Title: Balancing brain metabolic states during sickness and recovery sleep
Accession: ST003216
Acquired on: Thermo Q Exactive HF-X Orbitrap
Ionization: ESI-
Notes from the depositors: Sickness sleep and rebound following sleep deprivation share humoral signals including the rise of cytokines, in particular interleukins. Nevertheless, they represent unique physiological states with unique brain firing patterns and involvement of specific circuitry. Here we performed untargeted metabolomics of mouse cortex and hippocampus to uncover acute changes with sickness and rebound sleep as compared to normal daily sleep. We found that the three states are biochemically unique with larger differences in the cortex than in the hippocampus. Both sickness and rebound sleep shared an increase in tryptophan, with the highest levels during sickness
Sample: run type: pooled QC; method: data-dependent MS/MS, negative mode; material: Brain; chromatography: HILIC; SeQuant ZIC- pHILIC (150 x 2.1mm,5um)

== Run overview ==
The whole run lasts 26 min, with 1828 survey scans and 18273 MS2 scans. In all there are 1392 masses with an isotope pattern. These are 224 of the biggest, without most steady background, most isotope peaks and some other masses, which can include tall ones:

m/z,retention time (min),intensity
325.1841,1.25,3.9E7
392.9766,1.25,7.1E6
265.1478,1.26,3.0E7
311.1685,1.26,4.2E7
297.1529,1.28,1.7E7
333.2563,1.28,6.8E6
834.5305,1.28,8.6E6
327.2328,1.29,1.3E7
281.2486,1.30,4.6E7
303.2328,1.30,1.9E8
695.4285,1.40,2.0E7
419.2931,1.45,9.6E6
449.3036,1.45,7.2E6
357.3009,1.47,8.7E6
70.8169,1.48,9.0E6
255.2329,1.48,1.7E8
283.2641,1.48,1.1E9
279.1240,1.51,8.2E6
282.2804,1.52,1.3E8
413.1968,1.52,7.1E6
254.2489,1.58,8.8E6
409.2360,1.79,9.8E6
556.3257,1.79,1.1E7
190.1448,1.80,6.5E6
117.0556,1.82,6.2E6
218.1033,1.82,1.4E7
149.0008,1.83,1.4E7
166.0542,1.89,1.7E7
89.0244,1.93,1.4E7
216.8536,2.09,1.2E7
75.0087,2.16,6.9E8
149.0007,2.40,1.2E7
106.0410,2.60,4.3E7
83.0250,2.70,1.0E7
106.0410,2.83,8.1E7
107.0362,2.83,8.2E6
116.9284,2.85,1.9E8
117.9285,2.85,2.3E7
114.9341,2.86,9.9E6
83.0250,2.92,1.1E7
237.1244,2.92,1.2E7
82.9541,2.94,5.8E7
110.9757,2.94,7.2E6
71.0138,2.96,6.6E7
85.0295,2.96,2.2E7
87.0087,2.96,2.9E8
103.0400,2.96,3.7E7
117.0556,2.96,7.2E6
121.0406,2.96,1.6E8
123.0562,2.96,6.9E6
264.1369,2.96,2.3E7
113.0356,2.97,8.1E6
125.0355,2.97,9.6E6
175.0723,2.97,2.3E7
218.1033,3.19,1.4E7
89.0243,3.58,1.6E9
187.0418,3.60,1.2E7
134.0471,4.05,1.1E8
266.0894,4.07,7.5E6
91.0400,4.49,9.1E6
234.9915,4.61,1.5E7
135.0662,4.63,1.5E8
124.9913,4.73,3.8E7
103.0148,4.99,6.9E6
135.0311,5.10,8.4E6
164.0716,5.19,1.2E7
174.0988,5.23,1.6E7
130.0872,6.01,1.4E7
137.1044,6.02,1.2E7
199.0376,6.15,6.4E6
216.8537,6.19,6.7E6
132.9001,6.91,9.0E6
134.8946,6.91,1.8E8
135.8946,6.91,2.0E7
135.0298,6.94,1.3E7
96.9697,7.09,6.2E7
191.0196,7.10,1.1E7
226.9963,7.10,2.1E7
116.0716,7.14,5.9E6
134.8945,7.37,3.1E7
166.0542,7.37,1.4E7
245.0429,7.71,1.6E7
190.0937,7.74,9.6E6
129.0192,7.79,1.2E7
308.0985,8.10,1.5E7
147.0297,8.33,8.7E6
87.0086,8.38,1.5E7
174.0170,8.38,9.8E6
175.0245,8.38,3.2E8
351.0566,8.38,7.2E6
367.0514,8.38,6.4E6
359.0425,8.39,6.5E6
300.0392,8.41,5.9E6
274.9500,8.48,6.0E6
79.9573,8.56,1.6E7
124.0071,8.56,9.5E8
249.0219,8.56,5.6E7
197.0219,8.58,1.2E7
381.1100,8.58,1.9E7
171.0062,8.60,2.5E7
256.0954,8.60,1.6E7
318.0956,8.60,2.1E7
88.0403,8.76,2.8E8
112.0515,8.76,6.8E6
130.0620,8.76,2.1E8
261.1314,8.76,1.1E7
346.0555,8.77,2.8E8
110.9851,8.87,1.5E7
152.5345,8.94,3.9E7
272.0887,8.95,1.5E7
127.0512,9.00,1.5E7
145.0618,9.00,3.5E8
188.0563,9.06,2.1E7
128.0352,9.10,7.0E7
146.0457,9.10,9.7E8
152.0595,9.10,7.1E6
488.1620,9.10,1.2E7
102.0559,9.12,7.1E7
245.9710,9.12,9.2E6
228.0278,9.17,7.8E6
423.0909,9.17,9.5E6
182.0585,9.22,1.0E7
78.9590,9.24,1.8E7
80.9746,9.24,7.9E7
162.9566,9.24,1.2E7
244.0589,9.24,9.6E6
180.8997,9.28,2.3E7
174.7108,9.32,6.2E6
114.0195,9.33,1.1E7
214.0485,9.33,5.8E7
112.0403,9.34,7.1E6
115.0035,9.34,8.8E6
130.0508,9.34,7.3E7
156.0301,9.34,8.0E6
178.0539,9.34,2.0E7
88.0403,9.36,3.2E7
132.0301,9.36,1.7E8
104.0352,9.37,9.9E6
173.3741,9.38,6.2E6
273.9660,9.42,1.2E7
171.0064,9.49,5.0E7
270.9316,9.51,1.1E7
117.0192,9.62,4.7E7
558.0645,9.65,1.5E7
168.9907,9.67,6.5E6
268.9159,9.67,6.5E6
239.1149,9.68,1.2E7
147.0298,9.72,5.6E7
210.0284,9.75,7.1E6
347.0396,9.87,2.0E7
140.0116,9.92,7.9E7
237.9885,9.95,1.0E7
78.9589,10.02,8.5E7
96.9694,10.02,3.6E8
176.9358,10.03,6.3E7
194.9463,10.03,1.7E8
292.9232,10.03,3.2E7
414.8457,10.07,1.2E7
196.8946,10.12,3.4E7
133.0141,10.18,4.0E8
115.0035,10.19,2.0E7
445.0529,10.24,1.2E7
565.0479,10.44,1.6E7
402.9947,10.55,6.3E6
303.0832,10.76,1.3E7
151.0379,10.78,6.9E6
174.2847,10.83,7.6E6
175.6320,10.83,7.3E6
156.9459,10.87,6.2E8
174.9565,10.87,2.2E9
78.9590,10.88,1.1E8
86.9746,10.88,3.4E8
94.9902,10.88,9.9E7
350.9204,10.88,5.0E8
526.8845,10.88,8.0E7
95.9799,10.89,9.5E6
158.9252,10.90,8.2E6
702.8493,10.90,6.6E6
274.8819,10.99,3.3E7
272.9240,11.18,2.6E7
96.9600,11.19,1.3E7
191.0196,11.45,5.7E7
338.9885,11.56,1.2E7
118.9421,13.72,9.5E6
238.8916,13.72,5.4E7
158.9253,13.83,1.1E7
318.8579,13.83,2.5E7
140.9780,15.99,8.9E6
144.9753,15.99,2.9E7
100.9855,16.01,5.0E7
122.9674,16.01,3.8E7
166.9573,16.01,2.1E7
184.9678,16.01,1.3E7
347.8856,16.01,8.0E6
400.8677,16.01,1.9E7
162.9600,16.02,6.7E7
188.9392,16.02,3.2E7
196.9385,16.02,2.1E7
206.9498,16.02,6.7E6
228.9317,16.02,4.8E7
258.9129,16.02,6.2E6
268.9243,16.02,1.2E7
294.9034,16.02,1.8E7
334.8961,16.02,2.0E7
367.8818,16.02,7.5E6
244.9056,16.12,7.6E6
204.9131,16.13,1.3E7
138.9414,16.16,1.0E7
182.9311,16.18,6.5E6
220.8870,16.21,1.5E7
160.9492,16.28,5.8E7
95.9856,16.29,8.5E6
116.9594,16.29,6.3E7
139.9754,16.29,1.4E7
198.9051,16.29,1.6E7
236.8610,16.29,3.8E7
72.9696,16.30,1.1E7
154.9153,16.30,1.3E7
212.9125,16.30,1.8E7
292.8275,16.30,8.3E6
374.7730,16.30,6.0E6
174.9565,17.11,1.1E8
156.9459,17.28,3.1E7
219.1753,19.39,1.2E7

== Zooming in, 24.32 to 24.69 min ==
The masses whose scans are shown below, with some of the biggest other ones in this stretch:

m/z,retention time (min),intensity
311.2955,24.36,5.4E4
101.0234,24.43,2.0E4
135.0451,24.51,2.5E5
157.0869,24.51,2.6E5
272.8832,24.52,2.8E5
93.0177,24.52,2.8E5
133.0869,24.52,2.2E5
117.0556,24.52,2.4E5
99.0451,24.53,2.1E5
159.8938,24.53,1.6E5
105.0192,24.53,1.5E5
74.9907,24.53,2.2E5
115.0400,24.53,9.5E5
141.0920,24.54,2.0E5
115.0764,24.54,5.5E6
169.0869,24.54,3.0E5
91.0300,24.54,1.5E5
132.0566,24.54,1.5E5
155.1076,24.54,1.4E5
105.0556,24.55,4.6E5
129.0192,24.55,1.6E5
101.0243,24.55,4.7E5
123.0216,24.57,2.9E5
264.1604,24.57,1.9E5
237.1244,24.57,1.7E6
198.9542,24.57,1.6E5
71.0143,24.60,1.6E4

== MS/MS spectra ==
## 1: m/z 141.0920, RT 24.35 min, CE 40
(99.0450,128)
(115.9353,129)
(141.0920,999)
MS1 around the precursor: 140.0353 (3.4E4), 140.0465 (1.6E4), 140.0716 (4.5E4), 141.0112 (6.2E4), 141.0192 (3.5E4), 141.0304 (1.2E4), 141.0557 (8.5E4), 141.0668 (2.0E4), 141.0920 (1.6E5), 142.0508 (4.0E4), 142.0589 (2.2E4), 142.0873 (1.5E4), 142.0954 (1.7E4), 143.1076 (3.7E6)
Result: The ion is C8H13O2-. Possibly formed in the source. The spectrum may be mixed.

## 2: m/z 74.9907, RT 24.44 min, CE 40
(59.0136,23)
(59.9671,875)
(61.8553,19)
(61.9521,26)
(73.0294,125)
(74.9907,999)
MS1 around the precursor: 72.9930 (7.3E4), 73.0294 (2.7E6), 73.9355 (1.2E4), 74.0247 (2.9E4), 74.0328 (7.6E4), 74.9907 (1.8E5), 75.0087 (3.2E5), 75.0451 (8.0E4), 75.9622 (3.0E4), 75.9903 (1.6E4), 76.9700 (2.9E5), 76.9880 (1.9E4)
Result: Ion C2H3OS-, likely [M-H]- of C2H4OS; structure open. The spectrum may be mixed.
Candidates for C2H4OS [M-H]-, with the chance of each: Thioacetic acid, CC(=O)S: 0.55 | none of these: 0.45

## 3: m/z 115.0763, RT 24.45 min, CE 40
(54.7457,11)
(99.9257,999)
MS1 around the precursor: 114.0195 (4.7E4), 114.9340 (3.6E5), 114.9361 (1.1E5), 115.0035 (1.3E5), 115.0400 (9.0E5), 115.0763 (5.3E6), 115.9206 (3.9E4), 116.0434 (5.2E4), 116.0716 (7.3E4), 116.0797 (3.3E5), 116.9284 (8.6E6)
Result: The ion is C6H11O2-. A better scan would help confirm this. Much of the strong signal is not assigned to this ion.

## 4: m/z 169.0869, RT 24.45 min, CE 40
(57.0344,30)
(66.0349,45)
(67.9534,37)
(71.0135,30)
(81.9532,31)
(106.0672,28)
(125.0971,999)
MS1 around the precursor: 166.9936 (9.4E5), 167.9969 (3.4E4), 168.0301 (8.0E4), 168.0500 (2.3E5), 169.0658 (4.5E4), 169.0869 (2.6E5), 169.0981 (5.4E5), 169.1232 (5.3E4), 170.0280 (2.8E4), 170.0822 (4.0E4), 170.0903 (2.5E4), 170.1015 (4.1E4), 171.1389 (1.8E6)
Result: Ion C9H13O3-, likely [M-H]- of C9H14O3; structure open. A better scan would help confirm this. The spectrum may be mixed.
Candidates for C9H14O3 [M-H]-, with the chance of each: CC(=O)C1CC(C(=O)O)C1(C)C: 0.13 | 2,2-dimethyl-4-oxocyclohexane-1-carboxylic acid, CC1(C)CC(=O)CCC1C(=O)O: 0.07 | 3,3-dimethyl-4-oxocyclohexane-1-carboxylic acid, CC1(C)CC(C(=O)O)CCC1=O: 0.04 | 2,2-dimethyl-5-oxocyclohexane-1-carboxylic acid, CC1(C)CCC(=O)CC1C(=O)O: 0.04 | 1-methyl-2-oxabicyclo[2.2.2]octane-3-carboxylic acid, CC12CCC(CC1)C(C(=O)O)O2: 0.03 | none of these: 0.69
Peak assignments: 125.0971: C8H13O- (loss of CO2)

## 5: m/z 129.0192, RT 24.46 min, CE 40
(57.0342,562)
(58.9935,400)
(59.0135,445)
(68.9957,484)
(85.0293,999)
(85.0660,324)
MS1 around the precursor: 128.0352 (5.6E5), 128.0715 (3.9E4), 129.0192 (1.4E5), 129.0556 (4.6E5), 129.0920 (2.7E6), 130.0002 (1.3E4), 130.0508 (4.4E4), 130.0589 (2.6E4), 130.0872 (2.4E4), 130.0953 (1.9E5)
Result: The ion is C5H5O4-.
Peak assignments: 85.0293: C4H5O2- (loss of CO2) | 59.0135: C2H3O2- (loss of C3H2O2) | 57.0342: C3H5O- (loss of C2O3)

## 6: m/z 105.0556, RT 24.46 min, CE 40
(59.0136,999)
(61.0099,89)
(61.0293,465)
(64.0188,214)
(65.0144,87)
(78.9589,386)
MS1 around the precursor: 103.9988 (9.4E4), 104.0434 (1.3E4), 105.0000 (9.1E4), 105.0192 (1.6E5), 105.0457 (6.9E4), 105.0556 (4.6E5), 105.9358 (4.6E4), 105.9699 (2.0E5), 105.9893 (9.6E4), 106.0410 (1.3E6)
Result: Neutral losses: C2H6O to 59.0136.

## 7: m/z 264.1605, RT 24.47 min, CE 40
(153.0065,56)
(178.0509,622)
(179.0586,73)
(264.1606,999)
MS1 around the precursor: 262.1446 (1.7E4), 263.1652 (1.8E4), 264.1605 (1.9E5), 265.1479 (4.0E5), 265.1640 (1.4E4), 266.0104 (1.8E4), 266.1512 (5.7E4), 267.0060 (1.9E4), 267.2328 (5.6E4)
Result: Ion C15H22NO3-, likely [M-H]- of C15H23NO3; structure open.
Peak assignments: 264.1606: C15H22NO3- (precursor) | 179.0586: C9H9NO3-• | 178.0509: C9H8NO3- (loss of C6H14)

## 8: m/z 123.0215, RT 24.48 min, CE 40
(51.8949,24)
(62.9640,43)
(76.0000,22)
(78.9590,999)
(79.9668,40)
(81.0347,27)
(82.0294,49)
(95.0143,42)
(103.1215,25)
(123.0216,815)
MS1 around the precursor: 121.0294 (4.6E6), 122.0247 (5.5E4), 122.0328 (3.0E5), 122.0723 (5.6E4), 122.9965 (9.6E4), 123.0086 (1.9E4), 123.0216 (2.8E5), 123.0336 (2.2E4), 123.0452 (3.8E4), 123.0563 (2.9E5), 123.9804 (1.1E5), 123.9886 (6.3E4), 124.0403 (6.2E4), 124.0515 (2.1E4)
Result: Ion C3H8O3P-, likely [M-H]- of C3H9O3P; structure open. Class: Organic phosphonic acids and derivatives.
Candidates for C3H9O3P [M-H]-, with the chance of each: propylphosphonic acid, CCCP(=O)(O)O: 0.28 | propan-2-ylphosphonic acid, CC(C)P(=O)(O)O: 0.09 | none of these: 0.63
Peak assignments: 123.0216: C3H8O3P- (precursor) | 78.9590: O3P- (loss of C3H8)

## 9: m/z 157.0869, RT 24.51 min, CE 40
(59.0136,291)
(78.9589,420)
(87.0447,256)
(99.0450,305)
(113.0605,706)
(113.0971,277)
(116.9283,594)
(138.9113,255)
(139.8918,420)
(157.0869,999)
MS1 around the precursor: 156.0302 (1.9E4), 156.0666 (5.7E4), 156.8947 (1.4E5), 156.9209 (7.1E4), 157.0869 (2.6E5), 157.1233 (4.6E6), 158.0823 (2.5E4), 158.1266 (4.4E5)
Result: Ion C8H13O3-, likely [M-H]- of C8H14O3; structure open.
Candidates for C8H14O3 [M-H]-, with the chance of each: 2-Oxooctanoic acid, CCCCCCC(=O)C(=O)O: 0.04 | Butyric anhydride, CCCC(=O)OC(=O)CCC: 0.04 | 2-ethyl-3-oxohexanoic acid, CCCC(=O)C(CC)C(=O)O: 0.04 | none of these: 0.88
Peak assignments: 157.0869: C8H13O3- (precursor) | 113.0971: C7H13O- (loss of CO2) | 113.0605: C6H9O2- (loss of C2H4O) | 99.0450: C5H7O2- (loss of C3H6O) | 87.0447: C4H7O2- (loss of C4H6O) | 59.0136: C2H3O2- (loss of C6H10O)

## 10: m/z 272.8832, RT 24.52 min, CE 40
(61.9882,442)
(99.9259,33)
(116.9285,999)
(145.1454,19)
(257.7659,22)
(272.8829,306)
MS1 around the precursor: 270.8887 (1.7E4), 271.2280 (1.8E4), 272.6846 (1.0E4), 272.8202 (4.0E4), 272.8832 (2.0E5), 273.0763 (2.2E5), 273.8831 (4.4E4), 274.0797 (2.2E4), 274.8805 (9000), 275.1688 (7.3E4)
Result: Reads as inorganic or metal-containing ion. The spectrum may be mixed.

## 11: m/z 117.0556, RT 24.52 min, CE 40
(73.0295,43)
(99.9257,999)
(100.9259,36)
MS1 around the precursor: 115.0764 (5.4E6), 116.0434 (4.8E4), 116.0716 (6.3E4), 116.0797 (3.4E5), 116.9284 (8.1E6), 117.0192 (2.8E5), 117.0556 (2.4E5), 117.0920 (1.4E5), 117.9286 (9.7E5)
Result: The ion is C5H9O3-. This ion alone may not settle the call. The spectrum may be mixed.

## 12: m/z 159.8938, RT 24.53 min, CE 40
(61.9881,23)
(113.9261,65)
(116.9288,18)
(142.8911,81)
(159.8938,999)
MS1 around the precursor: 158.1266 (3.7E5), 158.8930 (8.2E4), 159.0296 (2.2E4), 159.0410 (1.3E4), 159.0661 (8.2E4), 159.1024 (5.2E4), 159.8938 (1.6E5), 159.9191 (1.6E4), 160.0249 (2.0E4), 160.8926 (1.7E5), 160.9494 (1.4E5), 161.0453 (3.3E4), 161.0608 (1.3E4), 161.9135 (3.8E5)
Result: Reads as inorganic or metal-containing ion.

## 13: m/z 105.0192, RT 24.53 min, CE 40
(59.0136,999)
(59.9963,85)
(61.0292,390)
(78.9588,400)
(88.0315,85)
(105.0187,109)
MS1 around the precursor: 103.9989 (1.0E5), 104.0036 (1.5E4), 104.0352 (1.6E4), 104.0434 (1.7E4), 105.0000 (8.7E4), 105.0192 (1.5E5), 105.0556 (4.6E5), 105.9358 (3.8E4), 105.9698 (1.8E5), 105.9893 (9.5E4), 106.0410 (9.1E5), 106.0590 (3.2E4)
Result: The ion is C3H5O4-.
Peak assignments: 105.0187: C3H5O4- (precursor) | 61.0292: C2H5O2- (loss of CO2) | 59.0136: C2H3O2- (loss of CH2O2)

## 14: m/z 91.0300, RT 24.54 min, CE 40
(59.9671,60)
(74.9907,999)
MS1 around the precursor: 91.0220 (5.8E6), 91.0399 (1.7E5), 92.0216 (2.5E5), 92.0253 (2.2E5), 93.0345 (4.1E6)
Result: Ion formula probably C5H3N2-. Possibly formed in the source. Much of the strong signal is not assigned to this ion. The spectrum may be mixed.

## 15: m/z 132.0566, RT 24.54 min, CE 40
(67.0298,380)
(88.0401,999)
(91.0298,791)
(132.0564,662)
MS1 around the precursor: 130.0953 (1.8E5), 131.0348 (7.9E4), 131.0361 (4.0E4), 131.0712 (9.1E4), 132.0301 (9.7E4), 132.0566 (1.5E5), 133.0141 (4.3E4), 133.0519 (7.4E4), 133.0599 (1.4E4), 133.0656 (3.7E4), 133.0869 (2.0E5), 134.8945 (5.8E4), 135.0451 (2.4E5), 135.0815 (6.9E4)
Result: Ion C7H6N3-, likely [M-H]- of C7H7N3; structure open.
Peak assignments: 132.0564: C7H6N3- (precursor) | 91.0298: C5H3N2- (loss of C2H3N) | 67.0298: C3H3N2- (loss of C4H3N)

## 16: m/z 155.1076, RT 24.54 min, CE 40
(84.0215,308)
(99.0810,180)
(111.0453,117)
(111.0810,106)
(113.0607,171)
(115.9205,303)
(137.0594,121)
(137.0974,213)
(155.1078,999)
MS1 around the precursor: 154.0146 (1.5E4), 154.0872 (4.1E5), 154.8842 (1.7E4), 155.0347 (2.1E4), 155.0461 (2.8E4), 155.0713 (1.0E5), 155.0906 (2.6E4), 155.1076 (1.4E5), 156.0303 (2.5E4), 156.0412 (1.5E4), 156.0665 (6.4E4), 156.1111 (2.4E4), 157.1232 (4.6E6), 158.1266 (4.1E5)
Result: [M-H]- of C9H16O2; a weak lead is 4-Hydroxynonenal, CCCCCC(O)C=CC=O or something close to it. The spectrum may be mixed.
Candidates for C9H16O2 [M-H]-, with the chance of each: 4-Hydroxynonenal, CCCCCC(O)C=CC=O: 0.35 | none of these: 0.65
Peak assignments: 155.1078: C9H15O2- (precursor) | 137.0974: C9H13O- (loss of H2O) | 113.0607: C6H9O2- (loss of C3H6) | 111.0810: C7H11O- (loss of C2H4O) | 111.0453: C6H7O2- (loss of C3H8) | 99.0810: C6H11O- (loss of C3H4O)

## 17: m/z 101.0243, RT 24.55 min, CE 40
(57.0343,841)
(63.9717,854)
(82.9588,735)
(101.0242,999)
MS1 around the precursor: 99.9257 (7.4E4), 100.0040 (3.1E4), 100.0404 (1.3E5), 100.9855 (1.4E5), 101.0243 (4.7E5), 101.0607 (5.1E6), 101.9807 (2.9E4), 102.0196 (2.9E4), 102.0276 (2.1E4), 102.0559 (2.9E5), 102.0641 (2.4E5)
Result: The ion is C4H5O3-. The spectrum may be mixed.

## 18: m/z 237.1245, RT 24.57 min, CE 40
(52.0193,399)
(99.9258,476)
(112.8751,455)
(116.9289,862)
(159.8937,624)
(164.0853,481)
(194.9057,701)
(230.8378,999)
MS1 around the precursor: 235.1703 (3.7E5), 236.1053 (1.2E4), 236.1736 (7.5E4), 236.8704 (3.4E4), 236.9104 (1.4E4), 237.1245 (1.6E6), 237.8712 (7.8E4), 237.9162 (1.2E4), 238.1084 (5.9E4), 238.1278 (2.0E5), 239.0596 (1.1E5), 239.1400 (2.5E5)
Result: The ion is C12H17N2O3-. A better scan would help confirm this. Much of the strong signal is not assigned to this ion.

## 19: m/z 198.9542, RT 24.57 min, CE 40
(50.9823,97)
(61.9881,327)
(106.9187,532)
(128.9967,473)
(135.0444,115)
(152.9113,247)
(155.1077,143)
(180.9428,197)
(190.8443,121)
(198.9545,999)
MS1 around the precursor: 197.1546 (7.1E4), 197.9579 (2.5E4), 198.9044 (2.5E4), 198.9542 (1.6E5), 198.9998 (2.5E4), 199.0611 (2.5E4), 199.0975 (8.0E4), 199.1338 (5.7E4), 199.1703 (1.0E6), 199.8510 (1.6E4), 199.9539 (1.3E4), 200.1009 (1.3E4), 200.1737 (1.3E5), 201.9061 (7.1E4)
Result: Neutral losses: H2O to 180.9428, C2H6O to 152.9113. The spectrum may be mixed.

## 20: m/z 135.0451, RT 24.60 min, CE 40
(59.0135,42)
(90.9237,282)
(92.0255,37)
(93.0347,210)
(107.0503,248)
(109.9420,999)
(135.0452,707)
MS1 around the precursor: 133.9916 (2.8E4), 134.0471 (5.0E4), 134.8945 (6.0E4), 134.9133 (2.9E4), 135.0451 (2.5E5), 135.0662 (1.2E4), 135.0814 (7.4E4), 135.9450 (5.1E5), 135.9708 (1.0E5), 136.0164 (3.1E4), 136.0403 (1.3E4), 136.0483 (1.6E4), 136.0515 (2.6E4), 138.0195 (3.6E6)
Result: Ion C8H7O2-, likely [M-H]- of C8H8O2; structure open.

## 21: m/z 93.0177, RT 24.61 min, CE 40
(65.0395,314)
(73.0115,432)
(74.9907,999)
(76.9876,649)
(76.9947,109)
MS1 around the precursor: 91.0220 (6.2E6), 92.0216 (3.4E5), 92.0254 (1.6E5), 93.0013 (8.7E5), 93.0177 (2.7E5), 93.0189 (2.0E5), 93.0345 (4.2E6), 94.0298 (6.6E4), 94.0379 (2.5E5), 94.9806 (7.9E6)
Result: Neutral losses: HF to 73.0115. The spectrum may be mixed.

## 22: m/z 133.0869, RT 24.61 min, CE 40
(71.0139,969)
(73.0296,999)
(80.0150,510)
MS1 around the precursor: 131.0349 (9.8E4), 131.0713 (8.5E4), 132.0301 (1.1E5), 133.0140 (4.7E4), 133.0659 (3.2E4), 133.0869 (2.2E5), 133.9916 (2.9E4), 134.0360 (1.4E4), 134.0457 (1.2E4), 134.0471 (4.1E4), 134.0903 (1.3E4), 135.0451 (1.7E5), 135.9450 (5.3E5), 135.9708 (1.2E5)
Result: Ion C6H13O3-, likely [M-H]- of C6H14O3; structure open.
Candidates for C6H14O3 [M-H]-, with the chance of each: 2-(2-Ethoxyethoxy)ethanol, CCOCCOCCO: 0.14 | none of these: 0.86
Peak assignments: 73.0296: C3H5O2- (loss of C3H8O) | 71.0139: C3H3O2-

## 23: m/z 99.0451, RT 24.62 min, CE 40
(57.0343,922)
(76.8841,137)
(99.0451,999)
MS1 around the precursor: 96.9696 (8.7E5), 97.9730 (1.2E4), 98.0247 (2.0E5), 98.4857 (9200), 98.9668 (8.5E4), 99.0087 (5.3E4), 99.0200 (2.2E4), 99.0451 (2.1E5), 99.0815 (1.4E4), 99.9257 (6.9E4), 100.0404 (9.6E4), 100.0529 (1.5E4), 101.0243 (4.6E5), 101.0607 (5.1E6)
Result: [M-H]- of C5H8O2, probably penta-1,4-diene-2,4-diol, C=C(O)CC(=C)O. A better scan would help confirm this.
Candidates for C5H8O2 [M-H]-, with the chance of each: penta-1,4-diene-2,4-diol, C=C(O)CC(=C)O: 0.73 | none of these: 0.27
Peak assignments: 99.0451: C5H7O2- (precursor) | 57.0343: C3H5O- (loss of C2H2O)

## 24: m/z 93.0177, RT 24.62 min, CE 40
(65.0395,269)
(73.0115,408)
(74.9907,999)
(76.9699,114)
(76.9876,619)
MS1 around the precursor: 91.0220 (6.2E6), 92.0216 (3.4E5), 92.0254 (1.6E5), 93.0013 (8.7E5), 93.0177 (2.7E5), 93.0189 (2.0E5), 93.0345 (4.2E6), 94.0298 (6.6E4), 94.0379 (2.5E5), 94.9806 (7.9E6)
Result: Neutral losses: HF to 73.0115. The spectrum may be mixed.

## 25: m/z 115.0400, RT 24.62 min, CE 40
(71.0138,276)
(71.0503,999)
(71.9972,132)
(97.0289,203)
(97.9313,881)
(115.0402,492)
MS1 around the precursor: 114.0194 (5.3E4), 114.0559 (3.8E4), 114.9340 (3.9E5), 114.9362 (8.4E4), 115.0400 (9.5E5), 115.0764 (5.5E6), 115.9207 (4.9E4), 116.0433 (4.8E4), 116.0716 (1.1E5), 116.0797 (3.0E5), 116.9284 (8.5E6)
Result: Ion C5H7O3-, likely [M-H]- of C5H8O3; structure open.
Candidates for C5H8O3 [M-H]-, with the chance of each: 5-oxopentanoate, O=CCCCC(=O)O: 0.15 | 4-hydroxypent-2-enoic acid, CC(O)C=CC(=O)O: 0.07 | 3-hydroxypent-3-enoic acid, CC=C(O)CC(=O)O: 0.07 | none of these: 0.71
Peak assignments: 115.0402: C5H7O3- (precursor) | 97.0289: C5H5O2- (loss of H2O) | 71.0503: C4H7O- (loss of CO2) | 71.0138: C3H3O2- (loss of C2H4O)

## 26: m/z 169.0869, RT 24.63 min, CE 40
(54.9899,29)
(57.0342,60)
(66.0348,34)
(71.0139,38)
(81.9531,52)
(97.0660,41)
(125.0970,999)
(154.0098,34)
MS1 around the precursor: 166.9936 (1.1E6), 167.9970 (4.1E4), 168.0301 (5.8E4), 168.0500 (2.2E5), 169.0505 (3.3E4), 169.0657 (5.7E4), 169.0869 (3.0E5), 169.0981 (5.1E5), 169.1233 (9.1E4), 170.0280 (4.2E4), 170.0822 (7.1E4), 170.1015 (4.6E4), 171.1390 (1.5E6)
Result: Ion C9H13O3-, likely [M-H]- of C9H14O3; structure open. A better scan would help confirm this. The spectrum may be mixed.
Candidates for C9H14O3 [M-H]-, with the chance of each: CC(=O)C1CC(C(=O)O)C1(C)C: 0.13 | 2,2-dimethyl-4-oxocyclohexane-1-carboxylic acid, CC1(C)CC(=O)CCC1C(=O)O: 0.07 | 3,3-dimethyl-4-oxocyclohexane-1-carboxylic acid, CC1(C)CC(C(=O)O)CCC1=O: 0.04 | 2,2-dimethyl-5-oxocyclohexane-1-carboxylic acid, CC1(C)CCC(=O)CC1C(=O)O: 0.04 | 1-methyl-2-oxabicyclo[2.2.2]octane-3-carboxylic acid, CC12CCC(CC1)C(C(=O)O)O2: 0.03 | none of these: 0.69
Peak assignments: 125.0970: C8H13O- (loss of CO2) | 97.0660: C6H9O- (loss of C3H4O2) | 57.0342: C3H5O-

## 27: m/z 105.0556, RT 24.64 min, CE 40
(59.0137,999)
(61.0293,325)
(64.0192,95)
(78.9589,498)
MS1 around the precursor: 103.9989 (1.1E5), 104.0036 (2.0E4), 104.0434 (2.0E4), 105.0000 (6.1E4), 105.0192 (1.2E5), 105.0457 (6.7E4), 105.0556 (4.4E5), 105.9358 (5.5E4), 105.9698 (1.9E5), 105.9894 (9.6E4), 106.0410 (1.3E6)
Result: [M-H]- of C4H10O3; a weak lead is Diethylene glycol, OCCOCCO or something close to it.
Candidates for C4H10O3 [M-H]-, with the chance of each: Diethylene glycol, OCCOCCO: 0.46 | none of these: 0.54
Peak assignments: 61.0293: C2H5O2- (loss of C2H4O) | 59.0137: C2H3O2- (loss of C2H6O)

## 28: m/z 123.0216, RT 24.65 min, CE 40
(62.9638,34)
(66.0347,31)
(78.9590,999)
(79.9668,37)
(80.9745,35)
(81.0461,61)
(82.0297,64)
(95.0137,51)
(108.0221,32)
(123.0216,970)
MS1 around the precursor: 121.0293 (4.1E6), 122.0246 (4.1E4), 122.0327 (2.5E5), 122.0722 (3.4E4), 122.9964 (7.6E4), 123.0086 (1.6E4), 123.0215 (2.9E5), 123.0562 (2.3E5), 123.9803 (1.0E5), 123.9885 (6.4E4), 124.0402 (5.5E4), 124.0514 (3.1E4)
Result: Ion C3H8O3P-, likely [M-H]- of C3H9O3P; structure open. Class: Organic phosphonic acids and derivatives.
Candidates for C3H9O3P [M-H]-, with the chance of each: propylphosphonic acid, CCCP(=O)(O)O: 0.28 | propan-2-ylphosphonic acid, CC(C)P(=O)(O)O: 0.09 | none of these: 0.63
Peak assignments: 123.0216: C3H8O3P- (precursor) | 78.9590: O3P- (loss of C3H8)

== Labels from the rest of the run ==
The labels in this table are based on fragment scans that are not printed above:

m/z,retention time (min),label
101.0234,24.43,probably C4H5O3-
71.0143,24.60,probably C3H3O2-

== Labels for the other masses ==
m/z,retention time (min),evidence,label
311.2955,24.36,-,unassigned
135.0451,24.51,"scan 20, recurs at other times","probably C8H8O2 [M-H]- (perhaps background, or a peak's tail)"
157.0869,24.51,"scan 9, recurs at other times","probably C8H14O3 [M-H]- (perhaps background, or a peak's tail)"
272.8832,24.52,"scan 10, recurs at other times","probably an inorganic or metal-containing ion (perhaps background, or a peak's tail)"
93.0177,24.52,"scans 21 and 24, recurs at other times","unassigned (perhaps background, or a peak's tail)"
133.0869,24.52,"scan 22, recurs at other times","probably C6H14O3 [M-H]- (perhaps background, or a peak's tail)"
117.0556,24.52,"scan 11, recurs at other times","probably C5H9O3- (the spectrum may be mixed) (perhaps background, or a peak's tail)"
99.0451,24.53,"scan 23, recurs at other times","likely penta-1,4-diene-2,4-diol, C5H8O2 [M-H]- (perhaps background, or a peak's tail)"
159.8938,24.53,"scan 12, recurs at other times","probably an inorganic or metal-containing ion (perhaps background, or a peak's tail)"
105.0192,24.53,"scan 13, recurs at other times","C3H5O4- (perhaps background, or a peak's tail)"
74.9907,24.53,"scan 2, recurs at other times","probably C2H4OS [M-H]- (the spectrum may be mixed) (perhaps background, or a peak's tail)"
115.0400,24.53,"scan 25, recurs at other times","probably C5H8O3 [M-H]- (perhaps background, or a peak's tail)"
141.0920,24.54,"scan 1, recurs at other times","probably C8H13O2- (the spectrum may be mixed) (perhaps background, or a peak's tail)"
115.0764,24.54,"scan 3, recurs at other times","probably C6H11O2- (the spectrum may be mixed) (perhaps background, or a peak's tail)"
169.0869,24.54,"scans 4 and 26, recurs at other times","probably C9H14O3 [M-H]- (the spectrum may be mixed) (perhaps background, or a peak's tail)"
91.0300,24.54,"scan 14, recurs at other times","tentatively C5H3N2- (the spectrum may be mixed) (perhaps background, or a peak's tail)"
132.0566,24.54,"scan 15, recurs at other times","probably C7H7N3 [M-H]- (perhaps background, or a peak's tail)"
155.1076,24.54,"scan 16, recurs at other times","tentatively 4-Hydroxynonenal or an isomer, C9H16O2 [M-H]- (the spectrum may be mixed) (perhaps background, or a peak's tail)"
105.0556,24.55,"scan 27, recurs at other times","tentatively Diethylene glycol or an isomer, C4H10O3 [M-H]-, usually a lab contaminant (perhaps background, or a peak's tail)"
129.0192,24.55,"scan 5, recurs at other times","C5H5O4- (perhaps background, or a peak's tail)"
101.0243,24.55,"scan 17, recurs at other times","probably C4H5O3- (the spectrum may be mixed) (perhaps background, or a peak's tail)"
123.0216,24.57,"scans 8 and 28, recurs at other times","probably C3H9O3P [M-H]- (perhaps background, or a peak's tail)"
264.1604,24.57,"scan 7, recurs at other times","probably C15H23NO3 [M-H]- (perhaps background, or a peak's tail)"
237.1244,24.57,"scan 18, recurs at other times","probably C12H17N2O3- (the spectrum may be mixed) (perhaps background, or a peak's tail)"
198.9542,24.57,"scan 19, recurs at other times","unassigned (perhaps background, or a peak's tail)"